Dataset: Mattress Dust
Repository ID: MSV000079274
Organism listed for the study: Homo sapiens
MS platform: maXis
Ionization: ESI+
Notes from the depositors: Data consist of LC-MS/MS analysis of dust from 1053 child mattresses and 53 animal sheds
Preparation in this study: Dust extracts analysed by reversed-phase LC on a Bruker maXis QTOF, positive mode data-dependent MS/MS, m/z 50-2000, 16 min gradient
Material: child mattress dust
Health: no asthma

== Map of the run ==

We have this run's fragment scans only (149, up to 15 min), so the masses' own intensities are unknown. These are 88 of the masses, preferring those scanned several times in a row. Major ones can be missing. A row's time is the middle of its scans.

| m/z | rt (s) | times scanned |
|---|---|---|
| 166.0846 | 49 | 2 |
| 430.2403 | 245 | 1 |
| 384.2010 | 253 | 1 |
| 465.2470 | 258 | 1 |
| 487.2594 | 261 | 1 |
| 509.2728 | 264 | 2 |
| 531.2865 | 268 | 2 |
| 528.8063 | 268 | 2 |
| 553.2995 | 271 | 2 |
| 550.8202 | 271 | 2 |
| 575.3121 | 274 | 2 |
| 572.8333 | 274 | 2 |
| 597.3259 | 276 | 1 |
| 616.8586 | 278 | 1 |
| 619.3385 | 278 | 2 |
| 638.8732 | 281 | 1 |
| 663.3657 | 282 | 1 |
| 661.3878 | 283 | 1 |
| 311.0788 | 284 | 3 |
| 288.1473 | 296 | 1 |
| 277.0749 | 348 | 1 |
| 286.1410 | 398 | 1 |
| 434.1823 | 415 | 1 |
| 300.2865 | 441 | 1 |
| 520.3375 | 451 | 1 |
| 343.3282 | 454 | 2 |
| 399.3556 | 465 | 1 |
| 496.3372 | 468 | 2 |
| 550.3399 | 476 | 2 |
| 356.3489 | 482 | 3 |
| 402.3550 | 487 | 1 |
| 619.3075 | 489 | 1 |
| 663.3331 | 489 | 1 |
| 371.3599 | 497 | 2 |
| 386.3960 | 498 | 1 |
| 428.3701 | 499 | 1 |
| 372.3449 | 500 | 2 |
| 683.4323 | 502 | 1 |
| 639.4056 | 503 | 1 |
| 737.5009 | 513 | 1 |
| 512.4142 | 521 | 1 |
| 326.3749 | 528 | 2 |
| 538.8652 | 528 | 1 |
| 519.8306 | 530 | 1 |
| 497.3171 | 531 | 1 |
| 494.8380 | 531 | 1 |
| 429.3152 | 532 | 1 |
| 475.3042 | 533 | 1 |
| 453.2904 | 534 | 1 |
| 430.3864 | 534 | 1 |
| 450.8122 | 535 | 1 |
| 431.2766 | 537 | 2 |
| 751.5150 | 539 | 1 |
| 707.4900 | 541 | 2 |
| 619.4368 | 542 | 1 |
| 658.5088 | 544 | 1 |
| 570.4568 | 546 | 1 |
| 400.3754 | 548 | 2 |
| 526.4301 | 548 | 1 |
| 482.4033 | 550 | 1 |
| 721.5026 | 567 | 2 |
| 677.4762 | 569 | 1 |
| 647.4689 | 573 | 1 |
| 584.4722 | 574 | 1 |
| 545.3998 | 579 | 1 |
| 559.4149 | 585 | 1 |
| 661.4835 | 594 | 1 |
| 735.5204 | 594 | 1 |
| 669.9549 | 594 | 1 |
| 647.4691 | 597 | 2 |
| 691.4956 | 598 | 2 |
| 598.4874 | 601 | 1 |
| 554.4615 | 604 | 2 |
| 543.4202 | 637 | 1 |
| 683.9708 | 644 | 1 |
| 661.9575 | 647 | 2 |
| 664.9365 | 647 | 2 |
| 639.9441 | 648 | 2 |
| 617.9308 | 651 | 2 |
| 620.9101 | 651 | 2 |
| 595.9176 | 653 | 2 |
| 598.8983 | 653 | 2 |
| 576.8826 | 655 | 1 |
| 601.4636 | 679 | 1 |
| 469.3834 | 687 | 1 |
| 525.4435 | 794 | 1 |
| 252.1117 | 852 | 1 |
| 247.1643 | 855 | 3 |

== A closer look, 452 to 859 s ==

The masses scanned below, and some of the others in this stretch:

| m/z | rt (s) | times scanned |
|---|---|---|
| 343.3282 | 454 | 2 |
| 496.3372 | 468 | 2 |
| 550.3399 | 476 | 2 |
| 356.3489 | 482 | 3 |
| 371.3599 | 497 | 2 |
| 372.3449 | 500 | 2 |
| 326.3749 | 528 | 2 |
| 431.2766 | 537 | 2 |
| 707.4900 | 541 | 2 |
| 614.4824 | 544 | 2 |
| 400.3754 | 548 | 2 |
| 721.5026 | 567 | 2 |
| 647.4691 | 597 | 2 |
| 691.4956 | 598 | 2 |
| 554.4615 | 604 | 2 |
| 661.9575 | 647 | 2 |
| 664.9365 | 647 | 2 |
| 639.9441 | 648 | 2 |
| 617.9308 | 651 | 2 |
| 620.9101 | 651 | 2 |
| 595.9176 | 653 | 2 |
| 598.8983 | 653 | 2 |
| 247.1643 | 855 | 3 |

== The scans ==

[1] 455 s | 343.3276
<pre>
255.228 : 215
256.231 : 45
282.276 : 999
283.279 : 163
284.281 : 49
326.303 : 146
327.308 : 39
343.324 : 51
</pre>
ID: C20H43N2O2+; most likely C20H42N2O2 as [M+H]+. No structure assigned.
Assigned peaks:
282.276: C18H36NO+ loss of C2H7NO
326.303: C20H40NO2+ loss of NH3

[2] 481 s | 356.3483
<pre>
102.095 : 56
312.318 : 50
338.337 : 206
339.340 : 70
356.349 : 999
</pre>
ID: Ion formula probably C22H46NO2+. This scan alone may not settle the call.

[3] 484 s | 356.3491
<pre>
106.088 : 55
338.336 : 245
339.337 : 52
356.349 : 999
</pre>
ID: Composition C22H46NO2+; not identified further. This scan alone may not settle the call.

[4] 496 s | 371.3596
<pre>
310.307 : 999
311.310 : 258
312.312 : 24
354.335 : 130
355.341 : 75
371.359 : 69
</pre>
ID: C22H47N2O2+; most likely C22H46N2O2 as [M+H]+. No structure assigned.
Assigned peaks:
310.307: C20H40NO+ loss of C2H7NO
354.335: C22H44NO2+ loss of NH3
371.359: C22H47N2O2+ precursor

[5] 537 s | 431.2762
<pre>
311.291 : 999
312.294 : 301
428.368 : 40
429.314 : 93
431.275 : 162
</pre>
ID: Ion formula probably C26H39O5+. This scan alone may not settle the call. Some main peaks are unassigned, so the spectrum may be mixed.

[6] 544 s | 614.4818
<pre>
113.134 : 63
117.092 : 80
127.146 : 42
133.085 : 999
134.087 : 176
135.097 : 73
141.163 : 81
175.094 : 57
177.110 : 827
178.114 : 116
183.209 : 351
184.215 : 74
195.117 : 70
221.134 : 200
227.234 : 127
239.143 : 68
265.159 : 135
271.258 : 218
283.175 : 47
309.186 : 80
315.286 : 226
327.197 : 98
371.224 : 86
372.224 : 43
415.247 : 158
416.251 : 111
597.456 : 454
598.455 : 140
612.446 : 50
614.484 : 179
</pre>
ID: [M+NH4]+ of C31H64O10; a weak lead is CCCCCCCCCCCCCOCCOCCOCCOCCOCCOCCOCCOCCOCCO or something close to it. Likely class: Organooxygen compounds.
Candidates for C31H64O10 [M+NH4]+, with the chance of each:
CCCCCCCCCCCCCOCCOCCOCCOCCOCCOCCOCCOCCOCCO 0.37
CC(C)CCCCCCCCCCOCCOCCOCCOCCOCCOCCOCCOCCOCCO 0.06
CCCCCCCCCCC(C)COCCOCCOCCOCCOCCOCCOCCOCCOCCO 0.04
other 0.53
Assigned peaks:
113.134: C8H17+
117.092: C6H13O2+
127.146: C9H19+
133.085: C6H13O3+
141.163: C10H21+
183.209: C13H27+
195.117: C15H15+
221.134: C17H17+
227.234: C15H31O+
239.143: C17H19O+
265.159: C19H21O+
283.175: C12H27O7+
315.286: C19H39O3+
371.224: C16H35O9+
372.224: C15H34NO9+
416.251: C17H38NO10+ loss of C14H30
597.456: C31H65O10+ loss of NH3
598.455: C30H64NO10+ loss of CH4
614.484: C31H68NO10+ precursor

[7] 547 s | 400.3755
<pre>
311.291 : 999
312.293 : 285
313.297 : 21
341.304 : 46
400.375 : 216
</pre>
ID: [M]+ of C24H50NO3; a weak lead is 2-hydroxyethyl-dimethyl-(2-octadecanoyloxyethyl)azanium, CCCCCCCCCCCCCCCCCC(=O)OCC[N+](C)(C)CCO or something close to it.
Assigned peaks:
311.291: C20H39O2+ loss of C4H11NO
341.304: C21H41O3+ loss of C3H9N
400.375: C24H50NO3+ precursor

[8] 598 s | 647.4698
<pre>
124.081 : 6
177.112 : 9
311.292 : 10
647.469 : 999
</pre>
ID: C33H68NaO10+; most likely C33H68O10 as [M+Na]+. No structure assigned. This scan alone may not settle the call.
Candidates for C33H68O10 [M+Na]+, with the chance of each:
CCCCCCCCCCCCCCCOCCOCCOCCOCCOCCOCCOCCOCCOCCO 0.17
CCCCCCCCCCCCOCC(C)OCC(C)OCC(C)OCCOCCOCCOCCOCCOCCO 0.07
CCCCCCCCCCCCCOCCOCCOCCOCCOCCOCCOCCOCCOCCOCC 0.06
other 0.70
Assigned peaks:
311.292: C20H39O2+
647.469: C33H68NaO10+ precursor

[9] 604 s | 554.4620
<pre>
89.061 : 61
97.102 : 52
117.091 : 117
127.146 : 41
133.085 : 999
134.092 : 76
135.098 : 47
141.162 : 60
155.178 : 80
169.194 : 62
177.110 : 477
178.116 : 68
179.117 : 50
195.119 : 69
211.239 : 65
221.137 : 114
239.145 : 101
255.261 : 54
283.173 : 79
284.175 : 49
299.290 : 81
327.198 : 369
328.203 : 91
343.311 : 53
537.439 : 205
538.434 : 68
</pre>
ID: [M+NH4]+ of C29H60O8; a weak lead is CCCCCCCCCCCCCCCOCCOCCOCCOCCOCCOCCOCCO or something close to it. Likely class: Organooxygen compounds.
Assigned peaks:
97.102: C7H13+
117.091: C6H13O2+
141.162: C10H21+
155.178: C11H23+
169.194: C12H25+
283.173: C12H27O7+
327.198: C14H31O8+
537.439: C29H61O8+ loss of NH3
538.434: C28H60NO8+ loss of CH4

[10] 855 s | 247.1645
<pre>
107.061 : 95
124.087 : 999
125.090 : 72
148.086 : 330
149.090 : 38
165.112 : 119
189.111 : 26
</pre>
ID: Ion formula probably C12H19N6+.
Assigned peaks:
107.061: C6H7N2+ loss of C6H12N4
124.087: C6H10N3+ loss of C6H9N3
148.086: C8H10N3+ loss of C4H9N3
165.112: C8H13N4+ loss of C4H6N2

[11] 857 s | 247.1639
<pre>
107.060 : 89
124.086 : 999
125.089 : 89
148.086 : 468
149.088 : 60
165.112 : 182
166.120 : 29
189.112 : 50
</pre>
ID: Ion formula probably C12H19N6+.
Assigned peaks:
107.060: C6H7N2+ loss of C6H12N4
124.086: C6H10N3+ loss of C6H9N3
148.086: C8H10N3+ loss of C4H9N3
165.112: C8H13N4+ loss of C4H6N2
189.112: C10H13N4+ loss of C2H6N2

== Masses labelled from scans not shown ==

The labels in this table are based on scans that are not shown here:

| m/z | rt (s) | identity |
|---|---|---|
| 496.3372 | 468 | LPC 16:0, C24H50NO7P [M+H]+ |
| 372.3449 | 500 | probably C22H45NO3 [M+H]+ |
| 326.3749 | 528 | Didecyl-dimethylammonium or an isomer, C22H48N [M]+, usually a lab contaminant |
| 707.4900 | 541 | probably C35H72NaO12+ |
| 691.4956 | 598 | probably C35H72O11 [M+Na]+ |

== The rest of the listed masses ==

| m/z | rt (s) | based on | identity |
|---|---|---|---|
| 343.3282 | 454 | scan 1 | probably C20H42N2O2 [M+H]+ |
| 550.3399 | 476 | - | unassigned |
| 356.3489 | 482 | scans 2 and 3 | tentatively C22H46NO2+ |
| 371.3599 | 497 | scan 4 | probably C22H46N2O2 [M+H]+ |
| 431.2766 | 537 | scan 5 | tentatively C26H39O5+ (the spectrum may be mixed) |
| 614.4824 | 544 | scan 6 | tentatively CCCCCCCCCCCCCOCCOCCOCCOCCOCCOCCOCCOCCOCCO or an isomer, C31H64O10 [M+NH4]+, usually a lab contaminant |
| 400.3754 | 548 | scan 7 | tentatively 2-hydroxyethyl-dimethyl-(2-octadecanoyloxyethyl)azanium or an isomer, C24H50NO3 [M]+, usually a lab contaminant |
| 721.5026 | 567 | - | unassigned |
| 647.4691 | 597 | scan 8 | probably C33H68O10 [M+Na]+ |
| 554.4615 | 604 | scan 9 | tentatively CCCCCCCCCCCCCCCOCCOCCOCCOCCOCCOCCOCCO or an isomer, C29H60O8 [M+NH4]+, usually a lab contaminant |
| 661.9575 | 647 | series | probably an ethoxylated polymer, one of a series with steps of C2H4O |
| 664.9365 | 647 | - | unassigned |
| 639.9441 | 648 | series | probably an ethoxylated polymer, one of a series with steps of C2H4O |
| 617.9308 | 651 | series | probably an ethoxylated polymer, one of a series with steps of C2H4O |
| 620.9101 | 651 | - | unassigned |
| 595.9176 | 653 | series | probably an ethoxylated polymer, one of a series with steps of C2H4O |
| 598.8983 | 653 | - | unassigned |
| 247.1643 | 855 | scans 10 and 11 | tentatively C12H19N6+ |